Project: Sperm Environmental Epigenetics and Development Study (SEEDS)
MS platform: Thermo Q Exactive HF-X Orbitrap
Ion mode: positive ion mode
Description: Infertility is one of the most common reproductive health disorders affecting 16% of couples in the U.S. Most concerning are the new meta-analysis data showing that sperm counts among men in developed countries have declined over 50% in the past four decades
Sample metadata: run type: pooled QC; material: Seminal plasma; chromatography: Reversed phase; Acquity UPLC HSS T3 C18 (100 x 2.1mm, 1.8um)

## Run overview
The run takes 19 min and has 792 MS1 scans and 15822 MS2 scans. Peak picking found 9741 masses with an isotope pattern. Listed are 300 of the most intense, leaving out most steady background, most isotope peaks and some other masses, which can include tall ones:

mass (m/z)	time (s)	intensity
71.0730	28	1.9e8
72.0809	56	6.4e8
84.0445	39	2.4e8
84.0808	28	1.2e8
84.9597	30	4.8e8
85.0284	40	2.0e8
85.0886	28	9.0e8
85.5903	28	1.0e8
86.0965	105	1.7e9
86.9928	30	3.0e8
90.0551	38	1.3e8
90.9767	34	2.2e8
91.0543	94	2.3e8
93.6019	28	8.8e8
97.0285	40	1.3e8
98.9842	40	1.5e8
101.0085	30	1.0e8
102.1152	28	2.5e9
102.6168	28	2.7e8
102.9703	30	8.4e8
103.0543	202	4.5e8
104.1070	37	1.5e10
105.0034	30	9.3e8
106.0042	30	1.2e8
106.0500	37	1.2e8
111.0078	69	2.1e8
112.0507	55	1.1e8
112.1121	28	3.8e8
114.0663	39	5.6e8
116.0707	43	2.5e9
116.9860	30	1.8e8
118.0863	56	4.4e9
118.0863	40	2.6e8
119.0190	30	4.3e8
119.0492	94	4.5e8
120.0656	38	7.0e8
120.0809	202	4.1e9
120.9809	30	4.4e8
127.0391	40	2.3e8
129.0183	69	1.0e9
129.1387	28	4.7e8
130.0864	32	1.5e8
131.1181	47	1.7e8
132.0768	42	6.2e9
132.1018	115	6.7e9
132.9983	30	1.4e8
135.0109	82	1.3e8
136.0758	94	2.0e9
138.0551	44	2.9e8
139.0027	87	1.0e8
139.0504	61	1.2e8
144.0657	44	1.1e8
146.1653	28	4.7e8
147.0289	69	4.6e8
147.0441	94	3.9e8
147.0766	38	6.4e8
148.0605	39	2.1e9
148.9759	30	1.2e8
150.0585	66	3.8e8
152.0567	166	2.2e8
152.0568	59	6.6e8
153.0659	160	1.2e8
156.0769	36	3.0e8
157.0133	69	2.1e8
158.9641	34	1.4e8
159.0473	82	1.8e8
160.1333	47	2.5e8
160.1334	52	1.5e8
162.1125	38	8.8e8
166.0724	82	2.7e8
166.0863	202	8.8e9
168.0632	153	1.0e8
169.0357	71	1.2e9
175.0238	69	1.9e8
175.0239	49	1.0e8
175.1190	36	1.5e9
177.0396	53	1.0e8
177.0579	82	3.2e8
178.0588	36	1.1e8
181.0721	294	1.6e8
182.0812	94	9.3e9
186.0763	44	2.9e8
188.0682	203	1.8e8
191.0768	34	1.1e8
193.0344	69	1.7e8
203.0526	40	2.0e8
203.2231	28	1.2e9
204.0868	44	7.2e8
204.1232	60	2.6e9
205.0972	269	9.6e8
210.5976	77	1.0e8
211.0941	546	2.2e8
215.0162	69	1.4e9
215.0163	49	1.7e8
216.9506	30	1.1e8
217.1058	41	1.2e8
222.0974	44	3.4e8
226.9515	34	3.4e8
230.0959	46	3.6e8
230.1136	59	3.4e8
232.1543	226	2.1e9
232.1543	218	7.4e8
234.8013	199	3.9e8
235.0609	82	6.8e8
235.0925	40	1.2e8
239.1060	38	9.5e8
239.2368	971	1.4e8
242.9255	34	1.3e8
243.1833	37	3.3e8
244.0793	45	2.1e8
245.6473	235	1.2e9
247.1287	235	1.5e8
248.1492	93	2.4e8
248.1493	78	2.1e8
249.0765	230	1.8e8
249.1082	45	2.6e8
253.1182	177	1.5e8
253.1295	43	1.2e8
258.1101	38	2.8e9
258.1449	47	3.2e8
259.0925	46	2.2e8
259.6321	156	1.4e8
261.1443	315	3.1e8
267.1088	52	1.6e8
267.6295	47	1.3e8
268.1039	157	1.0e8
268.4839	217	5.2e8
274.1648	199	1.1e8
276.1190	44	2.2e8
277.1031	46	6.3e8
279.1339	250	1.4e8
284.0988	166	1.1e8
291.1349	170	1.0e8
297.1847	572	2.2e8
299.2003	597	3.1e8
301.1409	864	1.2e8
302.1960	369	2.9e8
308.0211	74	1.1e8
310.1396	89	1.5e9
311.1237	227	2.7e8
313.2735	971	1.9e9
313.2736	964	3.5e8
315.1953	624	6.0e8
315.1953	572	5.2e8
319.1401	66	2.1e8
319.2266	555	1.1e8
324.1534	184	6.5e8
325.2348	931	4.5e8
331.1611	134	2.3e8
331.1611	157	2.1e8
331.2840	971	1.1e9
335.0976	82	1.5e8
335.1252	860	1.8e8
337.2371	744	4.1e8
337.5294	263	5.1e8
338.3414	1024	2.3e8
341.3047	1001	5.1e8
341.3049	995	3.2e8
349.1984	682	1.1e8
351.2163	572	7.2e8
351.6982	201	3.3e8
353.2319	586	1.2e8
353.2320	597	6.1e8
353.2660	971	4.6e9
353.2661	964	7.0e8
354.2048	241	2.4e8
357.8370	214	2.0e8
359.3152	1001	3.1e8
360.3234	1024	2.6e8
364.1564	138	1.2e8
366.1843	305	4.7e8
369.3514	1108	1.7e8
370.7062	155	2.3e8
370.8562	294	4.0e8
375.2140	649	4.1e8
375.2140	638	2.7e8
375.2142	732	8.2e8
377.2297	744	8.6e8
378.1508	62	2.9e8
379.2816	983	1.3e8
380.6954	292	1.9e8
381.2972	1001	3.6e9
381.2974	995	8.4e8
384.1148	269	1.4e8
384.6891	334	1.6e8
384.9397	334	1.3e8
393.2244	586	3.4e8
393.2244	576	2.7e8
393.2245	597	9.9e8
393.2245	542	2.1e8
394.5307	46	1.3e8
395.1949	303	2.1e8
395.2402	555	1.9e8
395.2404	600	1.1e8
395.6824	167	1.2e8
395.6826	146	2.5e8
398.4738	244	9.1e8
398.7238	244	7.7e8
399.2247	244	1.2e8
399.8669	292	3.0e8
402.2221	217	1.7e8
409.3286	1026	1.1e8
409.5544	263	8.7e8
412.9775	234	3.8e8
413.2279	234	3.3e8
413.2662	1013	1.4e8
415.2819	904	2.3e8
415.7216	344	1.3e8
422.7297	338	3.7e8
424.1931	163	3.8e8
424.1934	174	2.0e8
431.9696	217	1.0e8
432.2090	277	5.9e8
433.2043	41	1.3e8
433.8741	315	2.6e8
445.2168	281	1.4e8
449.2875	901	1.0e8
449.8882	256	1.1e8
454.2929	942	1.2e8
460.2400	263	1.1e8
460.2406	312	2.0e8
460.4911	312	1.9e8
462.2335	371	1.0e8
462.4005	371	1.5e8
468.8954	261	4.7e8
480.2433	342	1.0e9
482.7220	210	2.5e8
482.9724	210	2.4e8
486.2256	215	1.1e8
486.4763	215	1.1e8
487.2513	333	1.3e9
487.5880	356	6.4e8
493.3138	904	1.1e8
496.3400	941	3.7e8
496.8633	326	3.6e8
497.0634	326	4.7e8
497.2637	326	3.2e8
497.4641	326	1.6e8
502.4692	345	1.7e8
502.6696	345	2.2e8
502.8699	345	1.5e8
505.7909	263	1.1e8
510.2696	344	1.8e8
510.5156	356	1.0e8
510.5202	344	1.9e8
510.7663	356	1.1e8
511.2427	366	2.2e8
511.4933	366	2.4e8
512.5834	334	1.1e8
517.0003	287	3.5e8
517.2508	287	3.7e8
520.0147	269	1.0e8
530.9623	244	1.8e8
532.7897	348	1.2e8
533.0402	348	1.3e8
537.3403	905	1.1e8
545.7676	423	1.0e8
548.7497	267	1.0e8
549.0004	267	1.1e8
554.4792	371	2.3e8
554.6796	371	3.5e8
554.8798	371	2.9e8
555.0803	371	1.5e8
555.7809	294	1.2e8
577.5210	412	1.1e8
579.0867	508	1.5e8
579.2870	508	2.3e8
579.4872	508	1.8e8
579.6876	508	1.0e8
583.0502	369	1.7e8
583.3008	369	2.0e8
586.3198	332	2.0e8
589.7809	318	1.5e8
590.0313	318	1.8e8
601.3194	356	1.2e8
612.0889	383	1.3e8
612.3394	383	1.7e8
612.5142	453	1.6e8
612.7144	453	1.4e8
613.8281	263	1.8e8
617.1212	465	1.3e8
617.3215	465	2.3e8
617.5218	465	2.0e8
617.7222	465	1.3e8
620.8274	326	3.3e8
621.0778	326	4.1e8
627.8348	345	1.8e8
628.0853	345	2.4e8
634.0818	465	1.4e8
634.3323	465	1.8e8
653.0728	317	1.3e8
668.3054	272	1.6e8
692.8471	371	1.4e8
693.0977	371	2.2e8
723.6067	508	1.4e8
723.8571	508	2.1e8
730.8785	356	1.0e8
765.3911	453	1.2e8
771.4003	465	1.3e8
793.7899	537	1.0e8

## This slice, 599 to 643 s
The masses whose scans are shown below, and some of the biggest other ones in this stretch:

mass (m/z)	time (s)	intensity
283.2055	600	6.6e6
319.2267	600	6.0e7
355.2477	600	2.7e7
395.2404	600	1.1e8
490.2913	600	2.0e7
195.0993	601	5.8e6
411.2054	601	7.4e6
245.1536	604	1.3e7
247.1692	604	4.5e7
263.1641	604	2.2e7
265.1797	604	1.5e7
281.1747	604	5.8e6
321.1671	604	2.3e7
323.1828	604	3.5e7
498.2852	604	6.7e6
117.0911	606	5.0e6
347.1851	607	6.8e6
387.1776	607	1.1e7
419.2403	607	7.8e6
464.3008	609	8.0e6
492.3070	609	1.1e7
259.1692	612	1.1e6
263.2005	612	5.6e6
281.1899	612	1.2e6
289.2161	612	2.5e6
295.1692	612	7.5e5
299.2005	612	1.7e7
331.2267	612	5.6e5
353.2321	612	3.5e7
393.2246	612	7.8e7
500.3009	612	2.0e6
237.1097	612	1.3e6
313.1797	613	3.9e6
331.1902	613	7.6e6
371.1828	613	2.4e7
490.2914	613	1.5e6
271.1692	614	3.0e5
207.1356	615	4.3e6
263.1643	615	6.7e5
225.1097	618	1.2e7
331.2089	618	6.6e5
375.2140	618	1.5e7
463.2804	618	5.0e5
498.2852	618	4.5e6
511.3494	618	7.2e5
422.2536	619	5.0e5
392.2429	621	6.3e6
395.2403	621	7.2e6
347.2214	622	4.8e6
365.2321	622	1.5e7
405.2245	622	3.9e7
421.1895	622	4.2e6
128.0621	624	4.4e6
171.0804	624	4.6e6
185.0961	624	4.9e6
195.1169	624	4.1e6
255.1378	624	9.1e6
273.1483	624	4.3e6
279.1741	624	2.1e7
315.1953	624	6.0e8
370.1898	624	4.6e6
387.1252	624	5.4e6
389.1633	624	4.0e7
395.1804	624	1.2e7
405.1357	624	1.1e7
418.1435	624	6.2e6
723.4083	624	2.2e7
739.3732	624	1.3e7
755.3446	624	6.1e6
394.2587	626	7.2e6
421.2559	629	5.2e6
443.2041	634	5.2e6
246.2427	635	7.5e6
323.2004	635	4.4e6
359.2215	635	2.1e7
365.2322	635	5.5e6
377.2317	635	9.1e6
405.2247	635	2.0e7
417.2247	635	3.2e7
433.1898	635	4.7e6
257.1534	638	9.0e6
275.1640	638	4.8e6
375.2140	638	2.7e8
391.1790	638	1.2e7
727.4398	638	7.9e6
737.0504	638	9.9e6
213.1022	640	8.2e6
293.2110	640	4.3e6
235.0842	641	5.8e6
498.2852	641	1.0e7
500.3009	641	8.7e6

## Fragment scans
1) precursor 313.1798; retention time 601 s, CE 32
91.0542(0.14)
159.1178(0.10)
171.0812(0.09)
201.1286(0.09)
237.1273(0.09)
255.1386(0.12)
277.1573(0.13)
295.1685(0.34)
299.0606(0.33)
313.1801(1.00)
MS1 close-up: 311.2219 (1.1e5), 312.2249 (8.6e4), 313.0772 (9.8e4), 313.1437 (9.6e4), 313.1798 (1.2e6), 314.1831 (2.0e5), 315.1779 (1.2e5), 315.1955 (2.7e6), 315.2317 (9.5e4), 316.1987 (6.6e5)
Neutral losses: H2O to 295.1685. Low-mass fragments fit 91.0542 C7H7+. Possible markers: 91.0542 (benzyl or tropylium). Formula: undetermined. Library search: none.

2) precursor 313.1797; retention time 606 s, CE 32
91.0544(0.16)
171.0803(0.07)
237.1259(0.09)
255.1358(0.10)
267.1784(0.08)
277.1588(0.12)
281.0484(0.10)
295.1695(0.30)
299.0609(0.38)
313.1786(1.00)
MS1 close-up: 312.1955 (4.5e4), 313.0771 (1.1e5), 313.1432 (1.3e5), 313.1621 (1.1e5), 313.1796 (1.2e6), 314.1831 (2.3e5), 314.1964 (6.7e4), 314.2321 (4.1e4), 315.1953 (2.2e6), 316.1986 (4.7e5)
Neutral losses: H2O to 295.1695, 2 H2O to 277.1588. Low-mass fragments fit 91.0544 C7H7+. Possible markers: 91.0544 (benzyl or tropylium). Formula: undetermined. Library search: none.

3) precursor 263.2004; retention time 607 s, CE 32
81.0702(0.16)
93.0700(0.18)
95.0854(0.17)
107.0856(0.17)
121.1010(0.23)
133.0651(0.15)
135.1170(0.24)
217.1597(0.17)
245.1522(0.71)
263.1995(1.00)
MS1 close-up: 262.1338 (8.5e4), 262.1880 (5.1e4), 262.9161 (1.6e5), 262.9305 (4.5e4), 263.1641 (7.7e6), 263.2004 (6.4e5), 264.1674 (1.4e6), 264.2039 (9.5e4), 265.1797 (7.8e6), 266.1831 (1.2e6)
Tentative composition C17H27O2+. Estimated probability 0.89. The spectrum may be mixed.
Peak formulas, by exact mass:
  81.0702 C6H9+
  93.0700 C7H9+
  95.0854 C7H11+
  107.0856 C8H11+
  121.1010 C9H13+
  133.0651 C9H9O+
  135.1170 C10H15+
  217.1597 C15H21O+ loss of C2H6O
  263.1995 precursor

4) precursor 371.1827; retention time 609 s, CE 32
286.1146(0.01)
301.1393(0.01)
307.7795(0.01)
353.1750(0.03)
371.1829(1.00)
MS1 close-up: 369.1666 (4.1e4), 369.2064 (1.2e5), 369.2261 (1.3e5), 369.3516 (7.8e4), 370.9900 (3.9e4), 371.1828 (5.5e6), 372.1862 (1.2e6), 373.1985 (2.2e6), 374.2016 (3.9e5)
Tentative composition C20H28NaO5+. This scan alone may not settle the call.

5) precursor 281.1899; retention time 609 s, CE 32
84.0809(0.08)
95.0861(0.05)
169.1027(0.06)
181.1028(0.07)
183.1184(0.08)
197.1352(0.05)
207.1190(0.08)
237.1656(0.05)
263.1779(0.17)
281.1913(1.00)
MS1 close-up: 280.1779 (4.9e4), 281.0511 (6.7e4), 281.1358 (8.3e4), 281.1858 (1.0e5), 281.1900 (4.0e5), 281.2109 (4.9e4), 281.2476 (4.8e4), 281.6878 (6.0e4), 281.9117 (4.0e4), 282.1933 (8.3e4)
Low-mass fragments fit 95.0861 C7H11+. Formula: undetermined. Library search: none. The spectrum may be mixed.

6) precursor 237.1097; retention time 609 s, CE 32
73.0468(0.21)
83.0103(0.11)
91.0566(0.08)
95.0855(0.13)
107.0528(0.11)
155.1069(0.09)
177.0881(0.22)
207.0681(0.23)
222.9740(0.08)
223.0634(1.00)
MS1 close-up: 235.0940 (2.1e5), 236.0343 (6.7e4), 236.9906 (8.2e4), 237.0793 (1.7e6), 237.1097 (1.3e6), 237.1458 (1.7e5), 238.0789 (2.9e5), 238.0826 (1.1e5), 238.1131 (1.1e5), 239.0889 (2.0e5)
Likely siloxane background ion. Estimated probability 0.95. The spectrum may be mixed.

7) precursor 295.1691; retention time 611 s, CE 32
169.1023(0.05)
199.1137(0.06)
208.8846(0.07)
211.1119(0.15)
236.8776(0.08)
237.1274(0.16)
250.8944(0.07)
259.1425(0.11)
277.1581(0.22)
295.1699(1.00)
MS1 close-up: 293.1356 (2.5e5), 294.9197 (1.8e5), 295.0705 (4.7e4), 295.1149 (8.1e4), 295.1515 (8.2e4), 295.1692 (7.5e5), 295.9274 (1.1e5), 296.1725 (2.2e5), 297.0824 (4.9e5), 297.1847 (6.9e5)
Tentative composition C20H23O2+. Estimated probability 0.56.
Peak formulas, by exact mass:
  169.1023 C13H13+
  211.1119 C15H15O+ loss of C5H8O
  237.1274 C17H17O+ loss of C3H6O
  277.1581 C20H21O+ loss of H2O
  295.1699 precursor

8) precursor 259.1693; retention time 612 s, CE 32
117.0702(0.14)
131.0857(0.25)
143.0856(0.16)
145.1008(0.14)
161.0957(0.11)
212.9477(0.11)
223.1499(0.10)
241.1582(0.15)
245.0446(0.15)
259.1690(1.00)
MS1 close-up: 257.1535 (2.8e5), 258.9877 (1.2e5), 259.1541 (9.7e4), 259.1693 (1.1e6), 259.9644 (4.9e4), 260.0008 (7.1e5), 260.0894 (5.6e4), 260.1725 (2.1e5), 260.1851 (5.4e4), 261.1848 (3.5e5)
Composition C17H23O2+; not identified further. Estimated probability 1.00.
Peak formulas, by exact mass:
  117.0702 C9H9+
  131.0857 C10H11+
  143.0856 C11H11+
  145.1008 C11H13+
  161.0957 C11H13O+ loss of C6H10O
  241.1582 C17H21O+ loss of H2O
  259.1690 precursor

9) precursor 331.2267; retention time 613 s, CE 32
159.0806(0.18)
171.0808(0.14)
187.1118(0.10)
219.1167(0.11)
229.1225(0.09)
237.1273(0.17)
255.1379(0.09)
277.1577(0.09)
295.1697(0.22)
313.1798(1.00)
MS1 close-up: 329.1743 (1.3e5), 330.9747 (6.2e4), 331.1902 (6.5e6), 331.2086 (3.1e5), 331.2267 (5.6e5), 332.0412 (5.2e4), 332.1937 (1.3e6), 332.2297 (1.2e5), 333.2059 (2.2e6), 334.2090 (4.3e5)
Composition C21H31O3+; not identified further. This ion alone may not settle the call. Some main peaks are unassigned, so the spectrum may be mixed. The spectrum may be mixed.

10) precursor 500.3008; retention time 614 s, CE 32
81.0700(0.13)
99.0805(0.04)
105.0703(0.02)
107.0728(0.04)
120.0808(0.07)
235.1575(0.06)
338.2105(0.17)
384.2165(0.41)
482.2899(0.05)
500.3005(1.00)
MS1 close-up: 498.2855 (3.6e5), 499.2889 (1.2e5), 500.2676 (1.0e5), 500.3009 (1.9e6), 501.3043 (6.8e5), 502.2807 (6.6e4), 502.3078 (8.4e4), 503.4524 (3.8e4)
Composition C29H42NO6+; not identified further. Estimated probability 0.99.
Peak formulas, by exact mass:
  81.0700 C6H9+
  99.0805 C6H11O+
  105.0703 C8H9+
  107.0728 C7H9N+•
  120.0808 C8H10N+
  235.1575 C14H21NO2+•
  338.2105 C22H28NO2+
  384.2165 C23H30NO4+
  482.2899 C29H40NO5+ loss of H2O
  500.3005 precursor

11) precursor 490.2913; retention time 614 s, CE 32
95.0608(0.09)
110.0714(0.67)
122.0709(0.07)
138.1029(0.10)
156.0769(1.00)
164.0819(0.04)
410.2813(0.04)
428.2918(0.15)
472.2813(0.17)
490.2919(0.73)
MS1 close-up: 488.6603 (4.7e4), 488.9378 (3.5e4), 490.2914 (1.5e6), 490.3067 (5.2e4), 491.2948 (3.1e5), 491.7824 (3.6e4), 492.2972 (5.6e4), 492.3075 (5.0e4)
Composition C26H40N3O6+; not identified further. Estimated probability 1.00.
Peak formulas, by exact mass:
  95.0608 C5H7N2+
  110.0714 C5H8N3+
  122.0709 C6H8N3+
  138.1029 C7H12N3+
  156.0769 C6H10N3O2+
  428.2918 C25H38N3O3+ loss of CH2O3
  472.2813 C26H38N3O5+ loss of H2O
  490.2919 precursor

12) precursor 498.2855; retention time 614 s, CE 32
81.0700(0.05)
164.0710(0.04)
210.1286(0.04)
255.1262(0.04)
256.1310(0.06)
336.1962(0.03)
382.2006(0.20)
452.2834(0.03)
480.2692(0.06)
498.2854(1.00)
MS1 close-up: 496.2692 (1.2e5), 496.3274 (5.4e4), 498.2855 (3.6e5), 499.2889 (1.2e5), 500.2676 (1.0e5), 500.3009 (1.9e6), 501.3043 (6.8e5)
Composition C29H40NO6+; not identified further. Estimated probability 0.98.
Peak formulas, by exact mass:
  81.0700 C6H9+
  164.0710 C9H10NO2+
  210.1286 C15H16N+
  255.1262 C16H17NO2+•
  256.1310 C13H20O5+•
  336.1962 C22H26NO2+
  382.2006 C23H28NO4+
  498.2854 precursor

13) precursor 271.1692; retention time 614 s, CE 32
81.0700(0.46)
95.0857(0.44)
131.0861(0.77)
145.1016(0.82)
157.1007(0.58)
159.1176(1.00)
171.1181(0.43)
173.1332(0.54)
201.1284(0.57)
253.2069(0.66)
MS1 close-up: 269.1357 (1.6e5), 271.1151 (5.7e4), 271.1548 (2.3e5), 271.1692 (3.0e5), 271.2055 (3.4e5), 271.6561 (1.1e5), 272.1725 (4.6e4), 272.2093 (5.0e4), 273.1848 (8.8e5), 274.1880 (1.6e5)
Composition C18H23O2+; not identified further. Estimated probability 0.99.
Peak formulas, by exact mass:
  81.0700 C6H9+
  95.0857 C7H11+
  131.0861 C10H11+
  145.1016 C11H13+
  157.1007 C12H13+
  159.1176 C12H15+
  173.1332 C13H17+ loss of C5H6O2
  201.1284 C14H17O+ loss of C4H6O

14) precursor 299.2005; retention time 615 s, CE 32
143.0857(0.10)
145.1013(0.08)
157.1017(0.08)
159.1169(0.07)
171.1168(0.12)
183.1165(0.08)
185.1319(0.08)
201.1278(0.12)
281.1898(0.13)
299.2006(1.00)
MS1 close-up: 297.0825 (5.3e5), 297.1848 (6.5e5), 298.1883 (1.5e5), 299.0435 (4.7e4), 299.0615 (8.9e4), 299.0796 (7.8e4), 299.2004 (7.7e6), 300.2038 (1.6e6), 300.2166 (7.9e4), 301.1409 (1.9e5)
Composition C20H27O2+; not identified further. Estimated probability 1.00.
Peak formulas, by exact mass:
  143.0857 C11H11+
  145.1013 C11H13+
  157.1017 C12H13+
  159.1169 C12H15+
  171.1168 C13H15+
  183.1165 C14H15+
  185.1319 C14H17+
  201.1278 C14H17O+ loss of C6H10O
  281.1898 C20H25O+ loss of H2O
  299.2006 precursor

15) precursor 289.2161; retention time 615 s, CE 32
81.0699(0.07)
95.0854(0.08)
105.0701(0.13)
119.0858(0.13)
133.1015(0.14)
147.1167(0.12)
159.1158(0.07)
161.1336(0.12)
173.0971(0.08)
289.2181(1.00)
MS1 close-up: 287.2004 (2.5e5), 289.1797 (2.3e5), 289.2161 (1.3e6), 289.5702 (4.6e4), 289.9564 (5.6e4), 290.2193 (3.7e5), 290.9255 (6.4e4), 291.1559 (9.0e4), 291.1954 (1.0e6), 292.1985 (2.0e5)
Composition C19H29O2+; not identified further. Estimated probability 1.00.
Peak formulas, by exact mass:
  81.0699 C6H9+
  95.0854 C7H11+
  105.0701 C8H9+
  119.0858 C9H11+
  133.1015 C10H13+
  147.1167 C11H15+
  173.0971 C12H13O+
  289.2181 precursor

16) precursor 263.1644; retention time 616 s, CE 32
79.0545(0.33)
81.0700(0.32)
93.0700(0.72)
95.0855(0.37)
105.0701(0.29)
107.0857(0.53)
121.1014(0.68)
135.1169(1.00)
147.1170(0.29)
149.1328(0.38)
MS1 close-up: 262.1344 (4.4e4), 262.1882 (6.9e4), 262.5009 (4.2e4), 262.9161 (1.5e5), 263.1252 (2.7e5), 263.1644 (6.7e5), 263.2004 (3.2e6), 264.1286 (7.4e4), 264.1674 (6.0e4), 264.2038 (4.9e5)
Composition C16H23O3+; not identified further. Estimated probability 1.00.
Peak formulas, by exact mass:
  79.0545 C6H7+
  81.0700 C6H9+
  93.0700 C7H9+
  95.0855 C7H11+
  105.0701 C8H9+
  107.0857 C8H11+
  121.1014 C9H13+
  135.1169 C10H15+
  147.1170 C11H15+
  149.1328 C11H17+

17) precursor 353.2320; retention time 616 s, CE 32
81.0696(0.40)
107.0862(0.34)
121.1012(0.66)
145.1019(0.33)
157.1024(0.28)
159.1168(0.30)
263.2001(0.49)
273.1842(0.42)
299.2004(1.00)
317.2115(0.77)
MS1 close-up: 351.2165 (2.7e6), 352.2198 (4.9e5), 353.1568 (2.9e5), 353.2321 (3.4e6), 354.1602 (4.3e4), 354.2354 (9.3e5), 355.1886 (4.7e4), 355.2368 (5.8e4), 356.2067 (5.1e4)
Composition C20H33O5+; not identified further. Estimated probability 1.00.
Peak formulas, by exact mass:
  81.0696 C6H9+
  107.0862 C8H11+
  121.1012 C9H13+
  145.1019 C11H13+
  159.1168 C12H15+
  263.2001 C17H27O2+ loss of C3H6O3
  273.1842 C18H25O2+
  299.2004 C20H27O2+ loss of 3 H2O
  317.2115 C20H29O3+ loss of 2 H2O

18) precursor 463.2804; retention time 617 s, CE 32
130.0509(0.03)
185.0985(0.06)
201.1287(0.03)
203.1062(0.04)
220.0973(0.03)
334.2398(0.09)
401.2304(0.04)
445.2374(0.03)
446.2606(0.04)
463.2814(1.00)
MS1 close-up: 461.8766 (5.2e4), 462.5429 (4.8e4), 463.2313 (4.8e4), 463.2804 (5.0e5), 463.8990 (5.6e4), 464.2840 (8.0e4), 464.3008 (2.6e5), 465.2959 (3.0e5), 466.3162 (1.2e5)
Tentative composition C25H39N2O6+. This ion alone may not settle the call. Estimated probability 0.83.
Peak formulas, by exact mass:
  130.0509 C5H8NO3+
  203.1062 C13H15O2+
  220.0973 C12H14NO3+
  334.2398 C23H30N2+•
  463.2814 precursor

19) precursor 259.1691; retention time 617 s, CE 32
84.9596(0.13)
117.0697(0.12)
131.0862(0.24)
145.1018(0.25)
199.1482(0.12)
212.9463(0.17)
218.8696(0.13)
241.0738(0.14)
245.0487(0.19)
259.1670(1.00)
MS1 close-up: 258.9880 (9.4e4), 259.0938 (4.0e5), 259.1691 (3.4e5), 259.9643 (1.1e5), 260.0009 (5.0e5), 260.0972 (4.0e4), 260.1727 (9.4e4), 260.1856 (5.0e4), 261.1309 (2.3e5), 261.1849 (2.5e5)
Tentative composition C17H23O2+. The spectrum may be mixed.

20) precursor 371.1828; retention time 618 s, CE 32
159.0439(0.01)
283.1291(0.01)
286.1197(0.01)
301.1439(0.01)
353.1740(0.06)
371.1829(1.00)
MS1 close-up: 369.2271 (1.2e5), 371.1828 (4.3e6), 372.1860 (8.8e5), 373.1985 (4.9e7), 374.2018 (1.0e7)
Ion C20H28NaO5+, likely [M+Na]+ of C20H28O5; structure open. Estimated probability 0.84.
Peak formulas, by exact mass:
  159.0439 C10H7O2+
  301.1439 C18H21O4+
  353.1740 C20H26NaO4+ loss of H2O
  371.1829 precursor
Ranked candidates for C20H28O5 [M+Na]+:
  Isocohumulone, CC(C)=CCC(=O)C1(O)C(O)=C(C(=O)C(C)C)C(=O)C1CC=C(C)C, p=10%
  other, p=90%

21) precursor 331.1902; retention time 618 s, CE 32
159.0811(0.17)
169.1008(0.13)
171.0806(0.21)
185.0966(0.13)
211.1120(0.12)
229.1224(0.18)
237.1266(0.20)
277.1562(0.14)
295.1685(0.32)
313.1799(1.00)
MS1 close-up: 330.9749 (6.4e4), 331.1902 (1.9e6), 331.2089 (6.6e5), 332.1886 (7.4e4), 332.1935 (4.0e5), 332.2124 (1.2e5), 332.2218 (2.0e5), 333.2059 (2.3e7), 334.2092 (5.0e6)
Composition C20H27O4+; not identified further. Estimated probability 1.00.
Peak formulas, by exact mass:
  159.0811 C11H11O+
  169.1008 C13H13+
  171.0806 C12H11O+
  185.0966 C13H13O+
  211.1120 C15H15O+
  229.1224 C15H17O2+
  295.1685 C20H23O2+ loss of 2 H2O
  313.1799 C20H25O3+ loss of H2O

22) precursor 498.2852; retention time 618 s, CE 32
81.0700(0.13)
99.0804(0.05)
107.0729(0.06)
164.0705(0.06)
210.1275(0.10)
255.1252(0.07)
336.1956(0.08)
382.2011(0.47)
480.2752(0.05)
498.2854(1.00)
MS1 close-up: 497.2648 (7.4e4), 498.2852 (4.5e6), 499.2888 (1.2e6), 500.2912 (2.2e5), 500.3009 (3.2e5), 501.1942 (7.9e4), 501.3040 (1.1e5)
Composition C29H40NO6+; not identified further. Estimated probability 0.98.
Peak formulas, by exact mass:
  81.0700 C6H9+
  99.0804 C6H11O+
  107.0729 C7H9N+•
  164.0705 C9H10NO2+
  210.1275 C15H16N+
  255.1252 C16H17NO2+•
  336.1956 C22H26NO2+
  382.2011 C23H28NO4+
  480.2752 C29H38NO5+ loss of H2O
  498.2854 precursor

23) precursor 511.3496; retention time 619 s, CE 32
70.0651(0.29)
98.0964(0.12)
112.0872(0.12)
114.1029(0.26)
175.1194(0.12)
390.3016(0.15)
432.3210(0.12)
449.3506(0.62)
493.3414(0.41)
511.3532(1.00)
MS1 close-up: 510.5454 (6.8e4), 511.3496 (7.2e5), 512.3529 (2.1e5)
Low-mass fragments fit 114.1029 C5H12N3+, 112.0872 C5H10N3+, 98.0964 C6H12N+, 70.0651 C4H8N+. Possible markers: 70.0651 (proline immonium). Formula: undetermined. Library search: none.

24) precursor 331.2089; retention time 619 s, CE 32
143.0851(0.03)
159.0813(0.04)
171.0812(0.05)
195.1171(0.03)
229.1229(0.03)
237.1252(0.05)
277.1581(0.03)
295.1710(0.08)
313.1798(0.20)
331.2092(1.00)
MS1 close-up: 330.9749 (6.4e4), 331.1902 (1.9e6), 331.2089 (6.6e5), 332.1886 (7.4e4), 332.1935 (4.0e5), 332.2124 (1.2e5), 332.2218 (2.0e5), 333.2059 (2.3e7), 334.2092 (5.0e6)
Likely calcium adduct ion: CaC15H35N2OS+. Estimated probability 0.51. The spectrum may be mixed.

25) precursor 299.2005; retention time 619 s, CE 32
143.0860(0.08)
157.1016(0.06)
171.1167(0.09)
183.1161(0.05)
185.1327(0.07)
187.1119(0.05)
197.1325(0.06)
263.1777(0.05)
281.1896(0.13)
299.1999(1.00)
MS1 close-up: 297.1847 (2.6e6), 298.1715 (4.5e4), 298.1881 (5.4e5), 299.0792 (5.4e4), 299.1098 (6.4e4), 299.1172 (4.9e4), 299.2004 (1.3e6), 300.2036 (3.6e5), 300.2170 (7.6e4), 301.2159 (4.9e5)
Composition C20H27O2+; not identified further. Estimated probability 1.00.
Peak formulas, by exact mass:
  143.0860 C11H11+
  157.1016 C12H13+
  171.1167 C13H15+
  183.1161 C14H15+
  185.1327 C14H17+
  187.1119 C13H15O+
  197.1325 C15H17+
  281.1896 C20H25O+ loss of H2O
  299.1999 precursor

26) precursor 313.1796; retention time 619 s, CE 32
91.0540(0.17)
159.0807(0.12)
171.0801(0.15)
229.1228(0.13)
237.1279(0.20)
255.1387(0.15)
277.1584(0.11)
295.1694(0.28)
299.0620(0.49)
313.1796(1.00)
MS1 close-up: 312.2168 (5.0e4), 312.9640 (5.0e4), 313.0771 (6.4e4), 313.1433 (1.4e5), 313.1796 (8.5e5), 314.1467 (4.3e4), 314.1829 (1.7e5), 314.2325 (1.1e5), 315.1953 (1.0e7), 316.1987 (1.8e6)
Elutes with scan 21, and the two masses fit one molecule, C20H26O4, as [M+H]+ there and [M+H-H2O]+ here. From this scan alone: Neutral losses: H2O to 295.1694, 2 H2O to 277.1584. Low-mass fragments fit 91.0540 C7H7+. Possible markers: 91.0540 (benzyl or tropylium). Formula: undetermined. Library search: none.

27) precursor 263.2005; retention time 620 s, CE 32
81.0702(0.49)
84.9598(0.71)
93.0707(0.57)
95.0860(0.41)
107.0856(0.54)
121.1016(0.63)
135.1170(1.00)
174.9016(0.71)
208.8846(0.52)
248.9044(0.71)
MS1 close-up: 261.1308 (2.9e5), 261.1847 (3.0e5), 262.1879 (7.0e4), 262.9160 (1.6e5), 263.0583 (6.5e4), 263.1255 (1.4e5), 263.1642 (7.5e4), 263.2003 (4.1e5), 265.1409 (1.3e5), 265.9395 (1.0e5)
Low-mass fragments fit 135.1170 C10H15+, 121.1016 C9H13+, 107.0856 C8H11+, 95.0860 C7H11+, 81.0702 C6H9+. Formula: undetermined. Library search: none. The spectrum may be mixed.

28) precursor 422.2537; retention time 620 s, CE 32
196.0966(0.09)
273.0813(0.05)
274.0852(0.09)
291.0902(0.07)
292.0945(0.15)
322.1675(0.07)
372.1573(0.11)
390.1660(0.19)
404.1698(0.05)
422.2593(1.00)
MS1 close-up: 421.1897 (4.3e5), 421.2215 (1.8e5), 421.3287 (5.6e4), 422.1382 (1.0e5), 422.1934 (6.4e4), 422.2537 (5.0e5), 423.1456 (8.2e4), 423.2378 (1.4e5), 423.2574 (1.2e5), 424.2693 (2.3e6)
Formula: undetermined. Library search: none.

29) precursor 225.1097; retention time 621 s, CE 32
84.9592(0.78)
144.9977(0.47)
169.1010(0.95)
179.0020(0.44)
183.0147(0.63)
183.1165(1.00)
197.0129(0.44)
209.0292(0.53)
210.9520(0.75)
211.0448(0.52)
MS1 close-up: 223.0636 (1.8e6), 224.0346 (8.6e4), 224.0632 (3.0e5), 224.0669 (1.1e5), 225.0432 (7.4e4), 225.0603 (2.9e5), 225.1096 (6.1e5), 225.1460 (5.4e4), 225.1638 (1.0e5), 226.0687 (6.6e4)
Tentative composition C10H18NaO4+. This ion alone may not settle the call. The spectrum may be mixed.

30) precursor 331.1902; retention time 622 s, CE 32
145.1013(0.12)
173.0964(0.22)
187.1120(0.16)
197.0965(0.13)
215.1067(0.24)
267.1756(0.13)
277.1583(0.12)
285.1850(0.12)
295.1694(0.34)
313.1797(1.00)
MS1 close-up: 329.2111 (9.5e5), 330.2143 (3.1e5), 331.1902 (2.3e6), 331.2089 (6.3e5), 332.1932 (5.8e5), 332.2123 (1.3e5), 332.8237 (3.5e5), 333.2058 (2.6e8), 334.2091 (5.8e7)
Level 3: related to the [M+H-2H2O]+ ion of Prostaglandin E2, CCCCCC(O)C=CC1C(O)CC(=O)C1CC=CCCCC(=O)O, with +O -H2 (+13.9793 Da). That gives C20H27O4+. The scaffold is a hypothesis.
Peak formulas, by exact mass:
  145.1013 C11H13+
  173.0964 C12H13O+
  187.1120 C13H15O+
  197.0965 C14H13O+
  215.1067 C14H15O2+
  285.1850 C19H25O2+ loss of CH2O2
  295.1694 C20H23O2+ loss of 2 H2O
  313.1797 C20H25O3+ loss of H2O

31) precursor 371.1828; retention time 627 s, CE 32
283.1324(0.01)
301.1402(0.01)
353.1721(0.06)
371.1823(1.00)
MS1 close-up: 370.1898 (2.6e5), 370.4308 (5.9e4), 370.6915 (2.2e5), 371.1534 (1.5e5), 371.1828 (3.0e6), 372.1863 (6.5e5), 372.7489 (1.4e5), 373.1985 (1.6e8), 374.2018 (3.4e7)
Ion C20H28NaO5+, likely [M+Na]+ of C20H28O5; structure open. Estimated probability 0.78.
Peak formulas, by exact mass:
  283.1324 C18H19O3+
  301.1402 C16H22NaO4+ loss of C4H6O
  353.1721 C20H26NaO4+ loss of H2O
  371.1823 precursor
Ranked candidates for C20H28O5 [M+Na]+:
  Isocohumulone, CC(C)=CCC(=O)C1(O)C(O)=C(C(=O)C(C)C)C(=O)C1CC=C(C)C, p=25%
  C=C(C)C1CC2(O)C(CC3C(=O)C(C(=O)C(C)C)=C(O)C32O)C1(C)C, p=13%
  other, p=62%

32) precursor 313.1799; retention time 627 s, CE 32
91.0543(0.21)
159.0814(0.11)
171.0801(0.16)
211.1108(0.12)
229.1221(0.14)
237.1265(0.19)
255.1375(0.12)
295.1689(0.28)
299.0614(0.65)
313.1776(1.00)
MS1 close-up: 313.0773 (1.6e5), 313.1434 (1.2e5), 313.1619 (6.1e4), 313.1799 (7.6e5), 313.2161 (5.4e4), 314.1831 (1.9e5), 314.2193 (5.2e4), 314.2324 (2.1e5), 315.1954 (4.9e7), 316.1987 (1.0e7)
Appears at about the same time as scan 21, and together they fit one molecule, C20H26O4, as [M+H]+ there and [M+H-H2O]+ here. Going by this scan only: Neutral losses: H2O to 295.1689. Low-mass fragments fit 91.0543 C7H7+. Possible markers: 91.0543 (benzyl or tropylium). Formula: undetermined. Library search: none.

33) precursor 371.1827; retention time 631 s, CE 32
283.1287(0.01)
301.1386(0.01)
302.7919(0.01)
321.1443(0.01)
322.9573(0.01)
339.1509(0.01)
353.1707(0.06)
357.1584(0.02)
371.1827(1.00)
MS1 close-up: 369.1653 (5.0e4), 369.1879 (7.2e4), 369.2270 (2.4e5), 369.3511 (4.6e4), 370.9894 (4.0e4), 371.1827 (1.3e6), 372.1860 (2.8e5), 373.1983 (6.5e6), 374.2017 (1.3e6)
Tentative composition C20H28NaO5+. This scan alone may not settle the call.

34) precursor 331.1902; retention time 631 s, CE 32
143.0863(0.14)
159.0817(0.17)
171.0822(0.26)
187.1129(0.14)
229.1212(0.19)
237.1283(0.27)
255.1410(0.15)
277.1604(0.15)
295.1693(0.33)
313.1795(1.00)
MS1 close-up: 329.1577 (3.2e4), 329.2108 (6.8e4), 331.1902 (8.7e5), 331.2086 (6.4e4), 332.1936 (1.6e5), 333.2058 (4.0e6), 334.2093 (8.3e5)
Composition C20H27O4+; not identified further. This scan alone may not settle the call. Estimated probability 0.98.
Peak formulas, by exact mass:
  143.0863 C11H11+
  237.1283 C17H17O+
  295.1693 C20H23O2+ loss of 2 H2O
  313.1795 C20H25O3+ loss of H2O

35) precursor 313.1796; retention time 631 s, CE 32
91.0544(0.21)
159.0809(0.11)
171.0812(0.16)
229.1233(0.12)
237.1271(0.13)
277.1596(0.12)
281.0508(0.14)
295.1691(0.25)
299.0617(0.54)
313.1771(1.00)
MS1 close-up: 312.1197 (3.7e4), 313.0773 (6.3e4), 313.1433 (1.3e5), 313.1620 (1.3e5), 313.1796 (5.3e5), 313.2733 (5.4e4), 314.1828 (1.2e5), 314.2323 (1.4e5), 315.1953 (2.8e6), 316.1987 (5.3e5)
This mass peaks at the same time as that of scan 21, and together they fit one molecule, C20H26O4, as [M+H]+ there and [M+H-H2O]+ here. Going by this scan only: Neutral losses: H2O to 295.1691, 2 H2O to 277.1596. Low-mass fragments fit 91.0544 C7H7+. Possible markers: 91.0544 (benzyl or tropylium). Formula: undetermined. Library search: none.

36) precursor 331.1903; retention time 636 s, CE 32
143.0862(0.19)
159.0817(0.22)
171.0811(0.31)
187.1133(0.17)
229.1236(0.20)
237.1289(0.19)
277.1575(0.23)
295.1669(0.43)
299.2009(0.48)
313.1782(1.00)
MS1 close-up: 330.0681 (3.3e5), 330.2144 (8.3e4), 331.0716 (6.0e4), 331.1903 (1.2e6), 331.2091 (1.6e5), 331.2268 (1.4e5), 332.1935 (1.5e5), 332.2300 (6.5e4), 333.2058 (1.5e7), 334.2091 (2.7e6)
Composition C20H27O4+; not identified further. This scan alone may not settle the call.

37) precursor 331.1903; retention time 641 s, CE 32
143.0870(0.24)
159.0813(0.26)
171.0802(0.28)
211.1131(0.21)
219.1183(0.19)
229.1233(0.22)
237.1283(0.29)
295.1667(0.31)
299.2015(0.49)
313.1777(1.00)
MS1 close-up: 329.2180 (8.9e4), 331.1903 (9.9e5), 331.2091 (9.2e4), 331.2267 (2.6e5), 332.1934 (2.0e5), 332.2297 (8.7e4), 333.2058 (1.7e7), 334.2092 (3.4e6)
Composition C20H27O4+; not identified further. Estimated probability 1.00.
Peak formulas, by exact mass:
  159.0813 C11H11O+
  171.0802 C12H11O+
  229.1233 C15H17O2+
  237.1283 C17H17O+

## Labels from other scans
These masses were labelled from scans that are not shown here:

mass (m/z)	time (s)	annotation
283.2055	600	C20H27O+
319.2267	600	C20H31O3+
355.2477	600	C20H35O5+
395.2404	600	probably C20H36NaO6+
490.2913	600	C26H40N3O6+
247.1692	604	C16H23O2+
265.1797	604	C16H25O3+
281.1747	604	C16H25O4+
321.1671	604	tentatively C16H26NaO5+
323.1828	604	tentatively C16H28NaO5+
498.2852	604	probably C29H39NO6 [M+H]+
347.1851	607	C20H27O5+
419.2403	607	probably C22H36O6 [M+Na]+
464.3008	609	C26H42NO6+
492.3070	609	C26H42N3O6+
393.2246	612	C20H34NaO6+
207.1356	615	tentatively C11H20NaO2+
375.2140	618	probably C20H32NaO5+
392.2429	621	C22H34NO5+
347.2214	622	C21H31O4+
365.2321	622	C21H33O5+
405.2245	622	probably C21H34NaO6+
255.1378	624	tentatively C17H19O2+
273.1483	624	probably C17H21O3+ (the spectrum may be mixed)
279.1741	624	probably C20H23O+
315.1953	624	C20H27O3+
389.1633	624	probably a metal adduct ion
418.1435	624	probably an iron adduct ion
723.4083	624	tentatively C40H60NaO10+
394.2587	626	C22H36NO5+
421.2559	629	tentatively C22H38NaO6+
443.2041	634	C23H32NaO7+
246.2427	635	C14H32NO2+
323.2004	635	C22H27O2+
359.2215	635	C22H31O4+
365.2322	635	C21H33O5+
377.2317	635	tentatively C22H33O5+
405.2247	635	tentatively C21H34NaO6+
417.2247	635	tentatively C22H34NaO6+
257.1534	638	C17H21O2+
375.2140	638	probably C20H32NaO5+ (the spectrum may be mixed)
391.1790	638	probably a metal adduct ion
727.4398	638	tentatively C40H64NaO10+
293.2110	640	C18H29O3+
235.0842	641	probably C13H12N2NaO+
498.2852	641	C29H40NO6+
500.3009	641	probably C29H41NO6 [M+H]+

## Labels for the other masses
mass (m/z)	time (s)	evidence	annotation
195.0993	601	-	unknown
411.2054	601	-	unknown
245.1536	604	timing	probably [M+H-2H2O]+ of the molecule that gives 281.1747 (C16H24O4)
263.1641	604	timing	probably [M+H-H2O]+ of the molecule that gives 281.1747 (C16H24O4)
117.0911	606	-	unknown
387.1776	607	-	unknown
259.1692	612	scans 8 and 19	C17H23O2+
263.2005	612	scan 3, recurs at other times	tentatively C17H27O2+ (the spectrum may be mixed) (perhaps background, or a peak's tail)
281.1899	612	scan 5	unknown
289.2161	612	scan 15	C19H29O2+
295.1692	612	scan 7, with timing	probably [M+H-2H2O]+ of the molecule that gives 331.1902 (C20H26O4)
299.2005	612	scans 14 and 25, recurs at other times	C20H27O2+ (perhaps background, or a peak's tail)
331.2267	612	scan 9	probably C21H31O3+ (the spectrum may be mixed)
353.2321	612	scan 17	C20H33O5+
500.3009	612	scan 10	C29H42NO6+
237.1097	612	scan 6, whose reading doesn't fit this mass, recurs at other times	unknown (perhaps background, or a peak's tail)
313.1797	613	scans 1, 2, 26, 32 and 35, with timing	probably [M+H-H2O]+ of the molecule that gives 331.1902 (C20H26O4)
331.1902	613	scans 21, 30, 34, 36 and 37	C20H27O4+, which with 313.1797 and 295.1692 fits [M+H]+ of C20H26O4
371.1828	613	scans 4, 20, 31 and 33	probably C20H28O5 [M+Na]+
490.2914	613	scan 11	C26H40N3O6+
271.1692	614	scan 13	C18H23O2+
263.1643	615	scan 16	C16H23O3+
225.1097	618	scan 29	tentatively C10H18NaO4+ (the spectrum may be mixed)
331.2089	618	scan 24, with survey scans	probably an isotope peak of 329.2110
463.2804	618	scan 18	tentatively C25H39N2O6+
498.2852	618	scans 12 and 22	C29H40NO6+
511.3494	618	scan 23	unknown
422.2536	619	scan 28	unknown
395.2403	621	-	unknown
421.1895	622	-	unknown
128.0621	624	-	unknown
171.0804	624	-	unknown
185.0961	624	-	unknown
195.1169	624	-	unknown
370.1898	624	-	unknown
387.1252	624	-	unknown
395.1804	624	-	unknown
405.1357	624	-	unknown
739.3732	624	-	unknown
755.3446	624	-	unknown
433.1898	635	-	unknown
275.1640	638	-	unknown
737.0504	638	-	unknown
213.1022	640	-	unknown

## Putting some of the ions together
- At 604 s, 3 masses probably come from one molecule, C16H24O4: 281.1747 [M+H]+, 263.1641 [M+H-H2O]+ and 245.1536 [M+H-2H2O]+.
- At 613 s, 3 masses probably come from one molecule, C20H26O4: 331.1902 [M+H]+, 313.1797 [M+H-H2O]+ and 295.1692 [M+H-2H2O]+.